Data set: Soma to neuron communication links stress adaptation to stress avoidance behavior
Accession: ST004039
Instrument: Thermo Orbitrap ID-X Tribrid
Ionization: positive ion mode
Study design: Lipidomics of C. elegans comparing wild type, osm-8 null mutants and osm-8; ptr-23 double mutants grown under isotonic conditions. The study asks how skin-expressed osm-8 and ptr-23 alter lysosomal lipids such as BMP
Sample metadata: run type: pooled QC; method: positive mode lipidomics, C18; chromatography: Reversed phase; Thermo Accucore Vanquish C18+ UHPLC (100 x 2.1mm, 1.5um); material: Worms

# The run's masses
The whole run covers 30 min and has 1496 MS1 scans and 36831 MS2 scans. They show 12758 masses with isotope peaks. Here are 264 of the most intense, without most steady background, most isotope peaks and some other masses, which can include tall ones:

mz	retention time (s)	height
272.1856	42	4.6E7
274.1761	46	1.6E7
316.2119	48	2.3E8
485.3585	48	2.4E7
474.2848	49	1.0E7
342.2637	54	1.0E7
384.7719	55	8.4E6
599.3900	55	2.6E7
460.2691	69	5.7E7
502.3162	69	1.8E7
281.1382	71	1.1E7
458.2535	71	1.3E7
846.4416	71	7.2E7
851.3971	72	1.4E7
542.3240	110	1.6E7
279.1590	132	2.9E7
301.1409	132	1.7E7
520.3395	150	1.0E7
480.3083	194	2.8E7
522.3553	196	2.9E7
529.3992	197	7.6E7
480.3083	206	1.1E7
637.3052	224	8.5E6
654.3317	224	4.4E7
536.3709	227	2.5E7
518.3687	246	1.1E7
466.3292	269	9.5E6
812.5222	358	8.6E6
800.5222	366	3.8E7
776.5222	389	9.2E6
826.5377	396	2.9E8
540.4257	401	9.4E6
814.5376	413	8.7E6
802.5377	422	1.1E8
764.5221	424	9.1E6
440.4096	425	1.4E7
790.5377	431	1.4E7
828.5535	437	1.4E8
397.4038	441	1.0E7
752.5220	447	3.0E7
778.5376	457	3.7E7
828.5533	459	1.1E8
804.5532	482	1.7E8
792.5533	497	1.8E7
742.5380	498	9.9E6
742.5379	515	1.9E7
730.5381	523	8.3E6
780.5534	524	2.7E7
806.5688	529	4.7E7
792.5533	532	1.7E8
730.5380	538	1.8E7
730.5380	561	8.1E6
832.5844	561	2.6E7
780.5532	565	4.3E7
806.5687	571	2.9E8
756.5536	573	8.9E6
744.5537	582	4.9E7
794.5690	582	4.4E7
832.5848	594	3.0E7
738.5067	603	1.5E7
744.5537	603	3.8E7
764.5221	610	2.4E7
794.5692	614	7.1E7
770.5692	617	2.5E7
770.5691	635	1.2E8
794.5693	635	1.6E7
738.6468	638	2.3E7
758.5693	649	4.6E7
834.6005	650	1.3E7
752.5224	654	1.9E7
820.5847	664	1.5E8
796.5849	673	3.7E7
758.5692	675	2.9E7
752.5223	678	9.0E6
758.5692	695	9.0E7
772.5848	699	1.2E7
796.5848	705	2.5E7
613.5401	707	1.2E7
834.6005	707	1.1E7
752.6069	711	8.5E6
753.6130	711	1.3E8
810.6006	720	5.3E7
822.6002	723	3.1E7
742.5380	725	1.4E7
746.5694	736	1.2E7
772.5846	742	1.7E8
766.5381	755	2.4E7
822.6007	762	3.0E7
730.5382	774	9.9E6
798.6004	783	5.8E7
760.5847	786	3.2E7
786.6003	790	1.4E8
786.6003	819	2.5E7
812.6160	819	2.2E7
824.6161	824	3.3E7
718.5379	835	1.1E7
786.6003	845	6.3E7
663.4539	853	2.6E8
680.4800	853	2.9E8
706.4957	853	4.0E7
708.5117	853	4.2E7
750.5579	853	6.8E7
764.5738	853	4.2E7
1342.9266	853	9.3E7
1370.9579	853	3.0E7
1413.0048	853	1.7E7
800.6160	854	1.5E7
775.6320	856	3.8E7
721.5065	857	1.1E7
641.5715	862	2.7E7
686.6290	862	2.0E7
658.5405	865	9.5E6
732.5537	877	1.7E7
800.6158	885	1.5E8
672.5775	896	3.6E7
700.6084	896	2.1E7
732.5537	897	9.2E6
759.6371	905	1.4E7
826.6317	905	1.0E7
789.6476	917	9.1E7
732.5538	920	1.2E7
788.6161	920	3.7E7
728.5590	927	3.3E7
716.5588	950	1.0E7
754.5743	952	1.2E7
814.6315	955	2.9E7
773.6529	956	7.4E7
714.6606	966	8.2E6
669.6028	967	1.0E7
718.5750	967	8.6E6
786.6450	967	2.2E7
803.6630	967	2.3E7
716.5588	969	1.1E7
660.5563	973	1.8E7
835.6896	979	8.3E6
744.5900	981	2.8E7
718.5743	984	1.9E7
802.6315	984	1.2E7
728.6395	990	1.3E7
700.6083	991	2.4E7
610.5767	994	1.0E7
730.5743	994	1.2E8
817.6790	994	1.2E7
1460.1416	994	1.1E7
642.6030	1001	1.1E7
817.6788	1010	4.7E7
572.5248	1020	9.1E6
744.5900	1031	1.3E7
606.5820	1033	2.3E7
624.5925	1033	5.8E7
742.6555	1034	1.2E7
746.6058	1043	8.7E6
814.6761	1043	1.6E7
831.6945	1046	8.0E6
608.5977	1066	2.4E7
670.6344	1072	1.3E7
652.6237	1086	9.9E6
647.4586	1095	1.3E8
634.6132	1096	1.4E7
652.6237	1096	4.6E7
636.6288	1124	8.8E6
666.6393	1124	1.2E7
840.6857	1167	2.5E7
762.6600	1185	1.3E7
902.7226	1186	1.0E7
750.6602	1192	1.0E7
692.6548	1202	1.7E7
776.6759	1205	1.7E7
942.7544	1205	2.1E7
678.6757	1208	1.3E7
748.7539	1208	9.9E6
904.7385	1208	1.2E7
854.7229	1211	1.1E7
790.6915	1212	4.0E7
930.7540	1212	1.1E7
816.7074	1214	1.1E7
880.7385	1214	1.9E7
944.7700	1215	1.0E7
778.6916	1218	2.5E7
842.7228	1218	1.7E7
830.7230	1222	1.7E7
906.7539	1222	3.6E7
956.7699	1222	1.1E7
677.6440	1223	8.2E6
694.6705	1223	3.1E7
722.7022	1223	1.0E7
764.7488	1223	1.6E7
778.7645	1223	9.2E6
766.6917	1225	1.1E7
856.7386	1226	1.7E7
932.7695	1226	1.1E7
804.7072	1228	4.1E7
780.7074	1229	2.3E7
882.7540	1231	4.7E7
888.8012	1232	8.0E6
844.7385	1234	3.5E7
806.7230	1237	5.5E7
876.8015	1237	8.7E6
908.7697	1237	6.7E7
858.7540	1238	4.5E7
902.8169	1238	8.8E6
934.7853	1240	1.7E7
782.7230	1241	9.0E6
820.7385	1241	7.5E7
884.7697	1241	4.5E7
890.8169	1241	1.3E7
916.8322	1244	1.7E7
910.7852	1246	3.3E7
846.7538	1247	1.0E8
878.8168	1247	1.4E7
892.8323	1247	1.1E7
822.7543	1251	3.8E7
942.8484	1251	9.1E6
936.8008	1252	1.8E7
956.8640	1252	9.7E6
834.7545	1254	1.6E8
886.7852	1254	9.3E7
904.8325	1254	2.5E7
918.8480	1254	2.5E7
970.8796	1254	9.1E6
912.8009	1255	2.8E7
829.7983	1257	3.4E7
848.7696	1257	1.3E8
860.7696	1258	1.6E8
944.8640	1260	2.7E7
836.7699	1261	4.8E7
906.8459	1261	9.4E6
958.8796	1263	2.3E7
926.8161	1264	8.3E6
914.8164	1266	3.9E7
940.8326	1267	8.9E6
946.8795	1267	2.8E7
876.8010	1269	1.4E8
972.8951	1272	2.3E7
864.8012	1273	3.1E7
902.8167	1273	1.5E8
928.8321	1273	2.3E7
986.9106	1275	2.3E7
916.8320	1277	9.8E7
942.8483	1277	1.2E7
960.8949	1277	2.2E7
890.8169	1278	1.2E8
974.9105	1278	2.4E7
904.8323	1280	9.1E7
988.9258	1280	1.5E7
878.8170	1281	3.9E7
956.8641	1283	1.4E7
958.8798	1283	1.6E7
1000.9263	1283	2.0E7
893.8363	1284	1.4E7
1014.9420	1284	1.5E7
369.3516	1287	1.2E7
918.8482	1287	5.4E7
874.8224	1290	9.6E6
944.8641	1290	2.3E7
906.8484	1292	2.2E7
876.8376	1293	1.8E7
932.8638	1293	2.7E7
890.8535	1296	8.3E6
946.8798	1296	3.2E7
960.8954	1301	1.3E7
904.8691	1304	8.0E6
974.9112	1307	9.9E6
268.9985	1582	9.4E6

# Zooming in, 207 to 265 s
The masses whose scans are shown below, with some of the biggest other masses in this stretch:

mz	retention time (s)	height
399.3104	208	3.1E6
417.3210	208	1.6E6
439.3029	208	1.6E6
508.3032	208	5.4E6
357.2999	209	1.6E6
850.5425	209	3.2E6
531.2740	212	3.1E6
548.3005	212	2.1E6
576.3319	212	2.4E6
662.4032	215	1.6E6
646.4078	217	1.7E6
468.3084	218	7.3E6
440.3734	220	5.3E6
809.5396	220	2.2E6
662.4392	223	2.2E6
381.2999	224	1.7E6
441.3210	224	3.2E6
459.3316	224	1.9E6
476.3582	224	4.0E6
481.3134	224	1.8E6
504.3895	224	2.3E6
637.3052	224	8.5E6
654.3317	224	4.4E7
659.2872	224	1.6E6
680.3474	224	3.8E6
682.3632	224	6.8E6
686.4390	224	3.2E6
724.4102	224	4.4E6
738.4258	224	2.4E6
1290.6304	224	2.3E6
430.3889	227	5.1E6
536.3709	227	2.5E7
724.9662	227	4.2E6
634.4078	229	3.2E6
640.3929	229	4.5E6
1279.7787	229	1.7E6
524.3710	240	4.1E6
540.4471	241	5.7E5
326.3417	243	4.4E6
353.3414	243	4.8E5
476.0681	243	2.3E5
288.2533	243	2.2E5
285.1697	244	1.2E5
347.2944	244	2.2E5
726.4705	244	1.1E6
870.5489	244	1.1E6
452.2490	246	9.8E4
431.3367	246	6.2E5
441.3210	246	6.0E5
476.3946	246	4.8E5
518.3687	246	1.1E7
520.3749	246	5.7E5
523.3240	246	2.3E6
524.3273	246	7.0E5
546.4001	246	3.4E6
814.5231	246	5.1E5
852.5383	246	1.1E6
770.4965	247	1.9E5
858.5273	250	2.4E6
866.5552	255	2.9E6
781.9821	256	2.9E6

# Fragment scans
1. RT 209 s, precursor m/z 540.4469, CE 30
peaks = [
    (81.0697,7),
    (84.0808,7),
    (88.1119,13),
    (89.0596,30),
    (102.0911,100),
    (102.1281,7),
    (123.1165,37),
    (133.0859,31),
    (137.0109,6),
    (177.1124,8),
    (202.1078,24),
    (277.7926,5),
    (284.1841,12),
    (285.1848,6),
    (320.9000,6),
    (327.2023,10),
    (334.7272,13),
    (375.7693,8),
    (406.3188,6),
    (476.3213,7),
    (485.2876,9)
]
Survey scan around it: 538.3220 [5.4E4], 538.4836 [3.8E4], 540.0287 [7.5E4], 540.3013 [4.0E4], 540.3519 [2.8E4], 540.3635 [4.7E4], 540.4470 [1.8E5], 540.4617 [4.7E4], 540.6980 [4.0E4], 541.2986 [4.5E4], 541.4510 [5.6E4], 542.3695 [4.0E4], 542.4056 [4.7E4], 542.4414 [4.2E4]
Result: The ion is C28H62NO8+. Estimated probability 0.97. Likely class: Organooxygen compounds. This scan alone may not settle the call. The spectrum may be mixed.
Peak formulas, by exact mass: m/z 202.1078 C9H16NO4+; m/z 123.1165 C9H15+; m/z 81.0697 C6H9+

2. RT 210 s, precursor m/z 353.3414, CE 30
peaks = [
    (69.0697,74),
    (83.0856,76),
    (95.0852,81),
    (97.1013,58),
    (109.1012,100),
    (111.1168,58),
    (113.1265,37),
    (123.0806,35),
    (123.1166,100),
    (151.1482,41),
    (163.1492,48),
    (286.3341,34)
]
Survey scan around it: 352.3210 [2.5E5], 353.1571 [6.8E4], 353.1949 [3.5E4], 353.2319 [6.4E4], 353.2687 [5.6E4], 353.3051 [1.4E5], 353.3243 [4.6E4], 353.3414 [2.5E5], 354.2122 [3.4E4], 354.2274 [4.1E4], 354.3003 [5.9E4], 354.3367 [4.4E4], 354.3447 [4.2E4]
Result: Ion C23H45O2+, likely [M+H]+ of C23H44O2; structure open. Estimated probability 0.72. The spectrum may be mixed.
Peak formulas, by exact mass: m/z 151.1482 C11H19+; m/z 123.1166 C9H15+; m/z 123.0806 C8H11O+; m/z 111.1168 C8H15+; m/z 109.1012 C8H13+; m/z 97.1013 C7H13+; m/z 95.0852 C7H11+; m/z 83.0856 C6H11+; m/z 69.0697 C5H9+

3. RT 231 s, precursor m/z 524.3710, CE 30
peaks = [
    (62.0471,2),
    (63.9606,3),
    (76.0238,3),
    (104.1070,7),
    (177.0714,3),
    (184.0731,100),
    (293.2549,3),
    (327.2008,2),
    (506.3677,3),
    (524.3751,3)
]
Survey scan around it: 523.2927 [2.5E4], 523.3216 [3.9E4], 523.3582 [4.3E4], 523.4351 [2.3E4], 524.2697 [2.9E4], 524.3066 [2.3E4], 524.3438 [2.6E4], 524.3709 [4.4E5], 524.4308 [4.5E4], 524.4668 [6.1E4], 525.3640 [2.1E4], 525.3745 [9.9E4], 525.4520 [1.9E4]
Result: [M+H]+ of LPC 18:0, C26H54NO7P (rule-based lipid annotation).
Peak formulas, by exact mass: m/z 524.3751 C26H55NO7P+ (precursor); m/z 184.0731 C5H15NO4P+; m/z 104.1070 C5H14NO+

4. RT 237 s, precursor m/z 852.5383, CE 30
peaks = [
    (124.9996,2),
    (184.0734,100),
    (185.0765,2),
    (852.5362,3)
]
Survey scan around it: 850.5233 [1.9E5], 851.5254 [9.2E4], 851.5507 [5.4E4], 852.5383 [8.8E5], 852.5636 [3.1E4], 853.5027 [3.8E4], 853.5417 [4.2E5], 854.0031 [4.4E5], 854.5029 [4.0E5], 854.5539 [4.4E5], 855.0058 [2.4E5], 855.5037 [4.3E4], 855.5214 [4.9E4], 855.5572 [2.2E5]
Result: Ion formula probably C46H79NO11P+. Estimated probability 0.81. Likely class: Glycerophospholipids.
Peak formulas, by exact mass: m/z 852.5362 C46H79NO11P+ (precursor); m/z 184.0734 C5H15NO4P+

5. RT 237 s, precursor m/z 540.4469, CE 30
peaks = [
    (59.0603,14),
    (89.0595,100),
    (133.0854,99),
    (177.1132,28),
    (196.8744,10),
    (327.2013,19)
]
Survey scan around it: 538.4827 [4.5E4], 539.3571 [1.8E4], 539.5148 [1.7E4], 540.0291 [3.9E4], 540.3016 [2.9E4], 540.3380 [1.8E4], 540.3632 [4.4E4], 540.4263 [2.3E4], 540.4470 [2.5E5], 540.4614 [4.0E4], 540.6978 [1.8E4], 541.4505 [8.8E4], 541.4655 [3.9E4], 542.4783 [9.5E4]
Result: [M+NH4]+ of C28H58O8; a weak lead is CCCCCCCCCCCCCCOCCOCCOCCOCCOCCOCCOCCO or something close to it. Estimated probability 0.59. Likely class: Organooxygen compounds.
Peak formulas, by exact mass: m/z 327.2013 C14H31O8+

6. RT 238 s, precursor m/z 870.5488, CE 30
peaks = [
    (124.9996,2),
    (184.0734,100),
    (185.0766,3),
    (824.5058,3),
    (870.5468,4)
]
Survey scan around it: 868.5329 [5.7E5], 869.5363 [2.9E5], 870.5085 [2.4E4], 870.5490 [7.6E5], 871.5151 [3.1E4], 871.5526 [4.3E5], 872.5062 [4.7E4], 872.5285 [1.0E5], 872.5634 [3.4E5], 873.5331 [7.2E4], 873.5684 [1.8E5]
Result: Ion formula probably C46H81NO12P+. Estimated probability 0.82.
Peak formulas, by exact mass: m/z 870.5468 C46H81NO12P+ (precursor); m/z 184.0734 C5H15NO4P+
Possible structures for C46H81NO12P [M+H]+ (probability): 6% CCCCCC(O)C=CC1C(=O)CC(O)C1CCCCCCC(=O)OCC(COP(=O)(O)OCC[N+](C)(C)C)OC(=O)CCCCCCCCc1oc(CCC)c(C)c1C; 6% CCCCCC(O)C=CC1C(=O)CC(O)C1CCCCCCC(=O)OC(COC(=O)CCCCCCCCc1oc(CCC)c(C)c1C)COP(=O)(O)OCC[N+](C)(C)C; 88% not listed

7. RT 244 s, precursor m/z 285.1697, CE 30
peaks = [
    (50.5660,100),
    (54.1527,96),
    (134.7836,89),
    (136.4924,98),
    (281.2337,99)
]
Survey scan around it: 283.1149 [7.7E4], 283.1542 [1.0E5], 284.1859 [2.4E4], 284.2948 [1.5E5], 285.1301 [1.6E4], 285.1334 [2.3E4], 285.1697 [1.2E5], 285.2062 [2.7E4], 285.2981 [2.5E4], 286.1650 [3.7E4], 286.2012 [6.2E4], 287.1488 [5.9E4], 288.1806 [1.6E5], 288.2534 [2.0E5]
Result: The ion is C15H25O5+. Another ion of the same compound would help confirm this. Much of the strong signal is not assigned to this ion.

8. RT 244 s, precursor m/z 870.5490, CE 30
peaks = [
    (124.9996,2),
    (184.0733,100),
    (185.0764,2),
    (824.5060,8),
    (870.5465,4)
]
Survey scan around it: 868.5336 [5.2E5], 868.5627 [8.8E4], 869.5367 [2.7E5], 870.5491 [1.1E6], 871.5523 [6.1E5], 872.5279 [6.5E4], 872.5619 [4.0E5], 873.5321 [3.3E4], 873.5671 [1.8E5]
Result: Ion formula probably C46H81NO12P+. Estimated probability 0.76.
Peak formulas, by exact mass: m/z 870.5465 C46H81NO12P+ (precursor); m/z 824.5060 C44H75NO11P+ (C2H6O lost); m/z 184.0733 C5H15NO4P+
Possible structures (probability): 15% CCCCCC(O)C=CC1C(=O)CC(O)C1CCCCCCC(=O)OC(COC(=O)CCCCCCCCc1oc(CCC)c(C)c1C)COP(=O)(O)OCC[N+](C)(C)C as [M+H]+; 8% CCCCCC(O)C=CC1C(=O)CC(O)C1CCCCCCC(=O)OCC(COP(=O)(O)OCC[N+](C)(C)C)OC(=O)CCCCCCCCc1oc(CCC)c(C)c1C as [M+H]+; 3% CCC=CCC(C=CC1C2CC(OO2)C1CC=CCCCC(=O)OC(COC(=O)CCCCCCCC=CCCCCCCCC)COP(=O)([O-])OCC[N+](C)(C)C)OO as [M+H]+; 74% not listed

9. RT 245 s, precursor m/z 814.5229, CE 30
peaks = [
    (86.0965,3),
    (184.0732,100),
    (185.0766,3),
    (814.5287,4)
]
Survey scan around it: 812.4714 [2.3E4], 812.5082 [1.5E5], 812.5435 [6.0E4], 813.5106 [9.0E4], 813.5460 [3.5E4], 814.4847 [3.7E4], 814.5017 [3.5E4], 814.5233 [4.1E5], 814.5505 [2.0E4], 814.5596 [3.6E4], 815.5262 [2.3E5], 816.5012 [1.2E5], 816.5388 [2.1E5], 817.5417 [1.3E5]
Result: Ion formula probably C43H77NO11P+. Estimated probability 0.68.
Peak formulas, by exact mass: m/z 814.5287 C43H77NO11P+ (precursor); m/z 184.0732 C5H15NO4P+

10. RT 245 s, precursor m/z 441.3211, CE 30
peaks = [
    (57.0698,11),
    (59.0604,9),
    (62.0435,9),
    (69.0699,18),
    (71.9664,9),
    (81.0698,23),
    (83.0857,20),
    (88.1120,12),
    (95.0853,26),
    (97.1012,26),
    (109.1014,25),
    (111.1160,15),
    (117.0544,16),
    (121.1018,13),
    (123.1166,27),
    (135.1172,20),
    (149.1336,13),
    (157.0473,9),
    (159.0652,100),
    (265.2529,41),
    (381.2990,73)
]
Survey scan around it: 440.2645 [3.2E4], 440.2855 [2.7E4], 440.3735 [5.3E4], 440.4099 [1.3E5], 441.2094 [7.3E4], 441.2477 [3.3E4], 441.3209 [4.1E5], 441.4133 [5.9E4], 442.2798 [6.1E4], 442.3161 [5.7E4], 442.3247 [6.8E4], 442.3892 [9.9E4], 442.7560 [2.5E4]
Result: Ion C25H45O6+, likely [M+H]+ of C25H44O6; structure open. Estimated probability 0.94. Likely class: Glycerolipids.
Peak formulas, by exact mass: m/z 381.2990 C23H41O4+ (C2H4O2 lost); m/z 265.2529 C18H33O+ (C7H12O5 lost); m/z 159.0652 C7H11O4+; m/z 135.1172 C10H15+; m/z 123.1166 C9H15+; m/z 121.1018 C9H13+; m/z 117.0544 C5H9O3+; m/z 111.1160 C8H15+; m/z 109.1014 C8H13+; m/z 97.1012 C7H13+; m/z 95.0853 C7H11+; m/z 83.0857 C6H11+; m/z 81.0698 C6H9+; m/z 69.0699 C5H9+; m/z 57.0698 C4H9+

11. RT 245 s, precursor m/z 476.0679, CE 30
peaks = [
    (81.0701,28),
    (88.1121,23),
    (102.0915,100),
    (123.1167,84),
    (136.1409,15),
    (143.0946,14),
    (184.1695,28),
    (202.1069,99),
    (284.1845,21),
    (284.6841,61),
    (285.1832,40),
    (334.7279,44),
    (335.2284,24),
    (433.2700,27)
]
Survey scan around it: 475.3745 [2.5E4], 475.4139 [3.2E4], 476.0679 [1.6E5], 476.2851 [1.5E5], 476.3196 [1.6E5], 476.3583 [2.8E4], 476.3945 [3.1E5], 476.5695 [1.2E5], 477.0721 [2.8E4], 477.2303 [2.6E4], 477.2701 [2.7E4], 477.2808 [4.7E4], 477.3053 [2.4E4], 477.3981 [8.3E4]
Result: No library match. Formula: undetermined. Fragments with one fitting formula: 123.1167 C9H15+, 102.0915 C5H12NO+, 88.1121 C5H14N+, 81.0701 C6H9+. The spectrum may be mixed.

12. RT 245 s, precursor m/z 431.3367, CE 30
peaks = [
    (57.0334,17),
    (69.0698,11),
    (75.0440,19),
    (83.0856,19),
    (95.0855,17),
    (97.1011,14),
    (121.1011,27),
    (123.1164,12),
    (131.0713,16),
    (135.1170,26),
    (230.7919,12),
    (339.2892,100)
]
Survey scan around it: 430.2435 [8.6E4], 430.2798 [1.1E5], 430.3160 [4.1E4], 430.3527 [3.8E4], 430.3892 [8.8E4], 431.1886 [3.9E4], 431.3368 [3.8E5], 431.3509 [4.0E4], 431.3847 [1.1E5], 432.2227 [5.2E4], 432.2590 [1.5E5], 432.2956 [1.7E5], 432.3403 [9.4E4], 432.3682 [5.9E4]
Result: Ion C24H47O6+, likely [M+H]+ of C24H46O6; structure open. Estimated probability 0.95. Likely class: Glycerolipids.
Peak formulas, by exact mass: m/z 339.2892 C21H39O3+ (C3H8O3 lost); m/z 135.1170 C10H15+; m/z 123.1164 C9H15+; m/z 121.1011 C9H13+; m/z 97.1011 C7H13+; m/z 95.0855 C7H11+; m/z 83.0856 C6H11+; m/z 75.0440 C3H7O2+; m/z 69.0698 C5H9+; m/z 57.0334 C3H5O+
Possible structures for C24H46O6 [M+H]+ (probability): 28% Diglyceryl monooleate, CCCCCCCCC=CCCCCCCCC(=O)OCC(O)COCC(O)CO; 3% CCCCCCCCC=CCCCCCCCC(=O)OC(CO)COCC(O)CO; 69% not listed

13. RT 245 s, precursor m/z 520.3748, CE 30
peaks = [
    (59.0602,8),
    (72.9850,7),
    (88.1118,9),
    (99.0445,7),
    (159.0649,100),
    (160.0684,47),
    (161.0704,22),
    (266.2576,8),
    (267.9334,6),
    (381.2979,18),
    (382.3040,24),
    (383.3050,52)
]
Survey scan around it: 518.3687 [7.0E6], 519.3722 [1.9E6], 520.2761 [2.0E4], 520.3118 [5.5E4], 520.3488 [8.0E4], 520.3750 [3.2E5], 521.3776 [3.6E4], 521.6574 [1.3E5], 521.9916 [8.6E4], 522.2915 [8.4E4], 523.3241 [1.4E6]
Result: Ion formula probably C27H52NO8+. What was isolated is the M+2 isotope of that ion.

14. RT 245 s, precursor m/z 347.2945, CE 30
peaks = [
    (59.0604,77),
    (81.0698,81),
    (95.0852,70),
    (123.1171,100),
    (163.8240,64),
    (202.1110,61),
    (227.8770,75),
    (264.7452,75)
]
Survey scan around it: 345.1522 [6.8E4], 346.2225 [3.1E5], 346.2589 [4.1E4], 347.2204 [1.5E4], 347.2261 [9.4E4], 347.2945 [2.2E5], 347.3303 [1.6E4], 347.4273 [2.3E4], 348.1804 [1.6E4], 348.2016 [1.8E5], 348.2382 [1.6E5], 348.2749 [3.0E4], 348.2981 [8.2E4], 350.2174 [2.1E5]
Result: The ion is C23H39O2+. This scan alone may not settle the call. Much of the strong signal is not assigned to this ion.

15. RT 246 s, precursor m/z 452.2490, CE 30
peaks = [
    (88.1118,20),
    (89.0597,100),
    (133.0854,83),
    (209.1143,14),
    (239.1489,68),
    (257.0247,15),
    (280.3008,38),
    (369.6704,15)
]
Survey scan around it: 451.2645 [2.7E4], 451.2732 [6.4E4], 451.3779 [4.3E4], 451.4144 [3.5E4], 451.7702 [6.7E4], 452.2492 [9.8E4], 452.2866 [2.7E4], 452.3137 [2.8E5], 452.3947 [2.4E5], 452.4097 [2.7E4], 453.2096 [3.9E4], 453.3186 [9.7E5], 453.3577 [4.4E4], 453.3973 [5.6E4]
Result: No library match. Ranked ion formulas (unconfirmed): C20H38NO10+ 0.72. Assuming C20H38NO10+: fragments: 239.1489 C10H23O6+, 133.0854 C6H13O3+, 89.0597 C4H9O2+. The spectrum may be mixed.

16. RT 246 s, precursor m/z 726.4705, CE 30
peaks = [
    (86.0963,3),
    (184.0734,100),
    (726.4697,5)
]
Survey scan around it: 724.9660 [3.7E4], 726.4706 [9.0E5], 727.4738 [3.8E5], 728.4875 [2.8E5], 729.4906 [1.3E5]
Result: Ion formula probably C39H69NO9P+. Another ion of the same compound would help confirm this. Estimated probability 0.77.
Peak formulas, by exact mass: m/z 726.4697 C39H69NO9P+ (precursor); m/z 184.0734 C5H15NO4P+

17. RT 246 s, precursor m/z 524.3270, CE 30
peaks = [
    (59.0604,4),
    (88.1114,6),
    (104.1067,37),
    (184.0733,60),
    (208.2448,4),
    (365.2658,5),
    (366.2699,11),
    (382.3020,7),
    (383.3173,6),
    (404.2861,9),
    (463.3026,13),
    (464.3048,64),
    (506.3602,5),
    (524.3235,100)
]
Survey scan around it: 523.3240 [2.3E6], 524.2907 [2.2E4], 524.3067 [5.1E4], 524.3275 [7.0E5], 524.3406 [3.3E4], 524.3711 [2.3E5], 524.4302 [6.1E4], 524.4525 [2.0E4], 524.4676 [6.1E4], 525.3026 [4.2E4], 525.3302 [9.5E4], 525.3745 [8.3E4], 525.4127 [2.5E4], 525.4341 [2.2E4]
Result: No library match. Formula: undetermined. Neutral losses: C2H4O2 to 464.3048. Fragments with one fitting formula: 104.1067 C5H14NO+, 59.0604 C2H7N2+.

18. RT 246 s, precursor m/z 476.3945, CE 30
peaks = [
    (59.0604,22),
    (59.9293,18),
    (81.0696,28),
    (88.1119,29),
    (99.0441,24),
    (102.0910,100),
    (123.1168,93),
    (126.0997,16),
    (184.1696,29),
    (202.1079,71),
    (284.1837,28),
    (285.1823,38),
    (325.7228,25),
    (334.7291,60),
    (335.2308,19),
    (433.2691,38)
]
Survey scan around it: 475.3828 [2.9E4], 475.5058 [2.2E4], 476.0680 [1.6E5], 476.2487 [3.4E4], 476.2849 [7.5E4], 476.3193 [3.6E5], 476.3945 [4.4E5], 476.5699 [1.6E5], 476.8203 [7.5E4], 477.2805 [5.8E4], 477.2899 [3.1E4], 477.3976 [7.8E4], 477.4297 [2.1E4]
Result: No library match. Formula: undetermined. Fragments with one fitting formula: 123.1168 C9H15+, 102.0910 C5H12NO+, 99.0441 C5H7O2+, 88.1119 C5H14N+, 81.0696 C6H9+, 59.0604 C2H7N2+. The spectrum may be mixed.

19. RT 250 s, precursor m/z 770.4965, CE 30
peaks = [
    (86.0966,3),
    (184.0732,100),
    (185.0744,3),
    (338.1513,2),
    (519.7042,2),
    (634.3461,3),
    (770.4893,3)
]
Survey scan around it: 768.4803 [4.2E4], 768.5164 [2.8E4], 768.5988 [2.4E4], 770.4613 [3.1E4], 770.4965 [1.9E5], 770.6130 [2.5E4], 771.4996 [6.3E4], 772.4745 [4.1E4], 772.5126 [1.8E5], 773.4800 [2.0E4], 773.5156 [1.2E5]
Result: Ion C41H73NO10P+, likely [M+H]+ of C41H72NO10P; structure open. Estimated probability 0.72.
Peak formulas, by exact mass: m/z 770.4893 C41H73NO10P+ (precursor); m/z 184.0732 C5H15NO4P+

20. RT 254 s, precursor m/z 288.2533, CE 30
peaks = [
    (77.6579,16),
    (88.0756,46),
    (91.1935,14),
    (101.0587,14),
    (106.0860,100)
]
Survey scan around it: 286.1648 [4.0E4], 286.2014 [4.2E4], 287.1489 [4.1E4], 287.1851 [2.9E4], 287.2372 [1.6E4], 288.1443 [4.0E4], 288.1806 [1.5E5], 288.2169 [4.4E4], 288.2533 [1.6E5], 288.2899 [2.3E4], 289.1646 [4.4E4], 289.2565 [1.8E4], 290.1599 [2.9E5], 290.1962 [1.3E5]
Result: Ion C16H34NO3+, likely [M+H]+ of C16H33NO3; structure open. Estimated probability 0.73. The spectrum may be mixed.
Peak formulas, by exact mass: m/z 106.0860 C4H12NO2+ (C12H22O lost); m/z 101.0587 C5H9O2+ (C11H25NO lost); m/z 88.0756 C4H10NO+
Possible structures for C16H33NO3 [M+H]+ (probability): 32% Lauryl diethanolamide, CCCCCCCCCCCC(=O)N(CCO)CCO; 68% not listed

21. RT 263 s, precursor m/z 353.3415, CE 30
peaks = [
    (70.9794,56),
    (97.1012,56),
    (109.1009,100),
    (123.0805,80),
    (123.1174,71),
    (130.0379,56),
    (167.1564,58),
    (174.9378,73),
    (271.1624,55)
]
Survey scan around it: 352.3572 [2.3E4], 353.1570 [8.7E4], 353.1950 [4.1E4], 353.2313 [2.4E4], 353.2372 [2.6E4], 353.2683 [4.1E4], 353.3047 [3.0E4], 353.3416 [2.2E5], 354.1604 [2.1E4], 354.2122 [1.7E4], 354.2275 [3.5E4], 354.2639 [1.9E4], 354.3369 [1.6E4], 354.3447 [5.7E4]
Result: Ion formula probably C23H45O2+. Estimated probability 0.58. The spectrum may be mixed.
Peak formulas, by exact mass: m/z 123.1174 C9H15+; m/z 123.0805 C8H11O+; m/z 109.1009 C8H13+; m/z 97.1012 C7H13+

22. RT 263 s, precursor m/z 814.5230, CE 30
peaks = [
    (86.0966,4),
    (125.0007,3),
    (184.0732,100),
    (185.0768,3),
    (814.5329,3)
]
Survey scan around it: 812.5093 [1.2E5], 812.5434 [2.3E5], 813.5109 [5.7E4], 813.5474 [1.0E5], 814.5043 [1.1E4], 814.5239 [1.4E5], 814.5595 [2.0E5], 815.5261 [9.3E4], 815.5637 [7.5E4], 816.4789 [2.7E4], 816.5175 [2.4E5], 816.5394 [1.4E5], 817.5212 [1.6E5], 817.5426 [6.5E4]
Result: Ion formula probably C43H77NO11P+. Estimated probability 0.68. Likely class: Glycerophospholipids. The spectrum may be mixed.
Peak formulas, by exact mass: m/z 184.0732 C5H15NO4P+

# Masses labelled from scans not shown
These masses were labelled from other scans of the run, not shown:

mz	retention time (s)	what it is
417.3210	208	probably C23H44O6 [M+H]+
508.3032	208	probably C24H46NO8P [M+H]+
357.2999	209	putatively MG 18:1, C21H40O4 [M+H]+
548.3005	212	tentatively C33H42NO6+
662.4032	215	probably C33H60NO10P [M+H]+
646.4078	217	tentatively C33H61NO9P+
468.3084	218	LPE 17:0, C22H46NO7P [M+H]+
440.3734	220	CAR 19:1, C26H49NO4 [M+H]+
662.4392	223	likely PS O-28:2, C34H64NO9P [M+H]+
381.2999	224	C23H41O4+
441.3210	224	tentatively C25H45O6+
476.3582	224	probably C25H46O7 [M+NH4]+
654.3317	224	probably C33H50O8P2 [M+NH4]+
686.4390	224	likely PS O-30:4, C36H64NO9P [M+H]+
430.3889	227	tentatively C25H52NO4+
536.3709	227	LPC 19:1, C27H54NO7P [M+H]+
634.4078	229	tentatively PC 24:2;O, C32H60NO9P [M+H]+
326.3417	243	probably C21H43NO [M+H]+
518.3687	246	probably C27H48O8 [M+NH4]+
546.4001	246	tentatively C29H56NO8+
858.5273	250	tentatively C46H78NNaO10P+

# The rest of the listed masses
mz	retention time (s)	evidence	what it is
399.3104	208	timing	probably [M+H-H2O]+ of the molecule that gives 417.3210 (C23H44O6)
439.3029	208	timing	probably [M+Na]+ of the molecule that gives 417.3210 (C23H44O6)
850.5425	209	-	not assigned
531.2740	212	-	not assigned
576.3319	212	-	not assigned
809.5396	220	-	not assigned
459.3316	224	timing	probably [M+H]+ of the molecule that gives 476.3582 (C25H46O7)
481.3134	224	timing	probably [M+Na]+ of the molecule that gives 476.3582 (C25H46O7)
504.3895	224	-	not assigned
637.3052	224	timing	probably [M+H]+ of the molecule that gives 654.3317 (C33H50O8P2)
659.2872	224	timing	probably [M+Na]+ of the molecule that gives 654.3317 (C33H50O8P2)
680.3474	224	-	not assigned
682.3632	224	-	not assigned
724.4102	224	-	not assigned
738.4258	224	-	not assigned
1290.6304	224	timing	probably [2M+NH4]+ of the molecule that gives 654.3317 (C33H50O8P2)
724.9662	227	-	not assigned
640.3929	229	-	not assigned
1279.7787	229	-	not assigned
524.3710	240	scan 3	LPC 18:0, C26H54NO7P [M+H]+
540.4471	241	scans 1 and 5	tentatively CCCCCCCCCCCCCCOCCOCCOCCOCCOCCOCCOCCO or an isomer, C28H58O8 [M+NH4]+, usually a lab contaminant
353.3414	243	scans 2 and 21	probably C23H44O2 [M+H]+ (the spectrum may be mixed)
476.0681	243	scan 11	not assigned
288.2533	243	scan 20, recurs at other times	probably C16H33NO3 [M+H]+ (the spectrum may be mixed) (perhaps background, or a peak's tail)
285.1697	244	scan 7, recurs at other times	probably C15H25O5+ (the spectrum may be mixed) (perhaps background, or a peak's tail)
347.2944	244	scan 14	probably C23H39O2+ (the spectrum may be mixed)
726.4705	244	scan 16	tentatively C39H69NO9P+
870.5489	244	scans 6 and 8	tentatively C46H81NO12P+
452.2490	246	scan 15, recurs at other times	not assigned (perhaps background, or a peak's tail)
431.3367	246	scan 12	probably C24H46O6 [M+H]+
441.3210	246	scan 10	probably C25H44O6 [M+H]+
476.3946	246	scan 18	not assigned
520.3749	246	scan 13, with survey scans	probably an isotope peak of 518.3687
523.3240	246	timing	probably [M+Na]+ of the molecule that gives 518.3687 (C27H48O8)
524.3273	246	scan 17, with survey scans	probably an isotope peak of 523.3240
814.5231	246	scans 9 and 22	tentatively C43H77NO11P+
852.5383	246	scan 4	tentatively C46H79NO11P+
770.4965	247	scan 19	probably C41H72NO10P [M+H]+
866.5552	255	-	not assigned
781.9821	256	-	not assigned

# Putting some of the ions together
- At 208 s, 3 masses probably come from one molecule, C23H44O6: 417.3210 [M+H]+, 439.3029 [M+Na]+ and 399.3104 [M+H-H2O]+.
- At 224 s, 4 masses probably come from one molecule, C33H50O8P2: 654.3317 [M+NH4]+, 637.3052 [M+H]+, 659.2872 [M+Na]+ and 1290.6304 [2M+NH4]+.
- At 224 s, 3 masses probably come from one molecule, C25H46O7: 476.3582 [M+NH4]+, 459.3316 [M+H]+ and 481.3134 [M+Na]+.
- At 246 s, 2 masses probably come from one molecule, C27H48O8: 518.3687 [M+NH4]+ and 523.3240 [M+Na]+.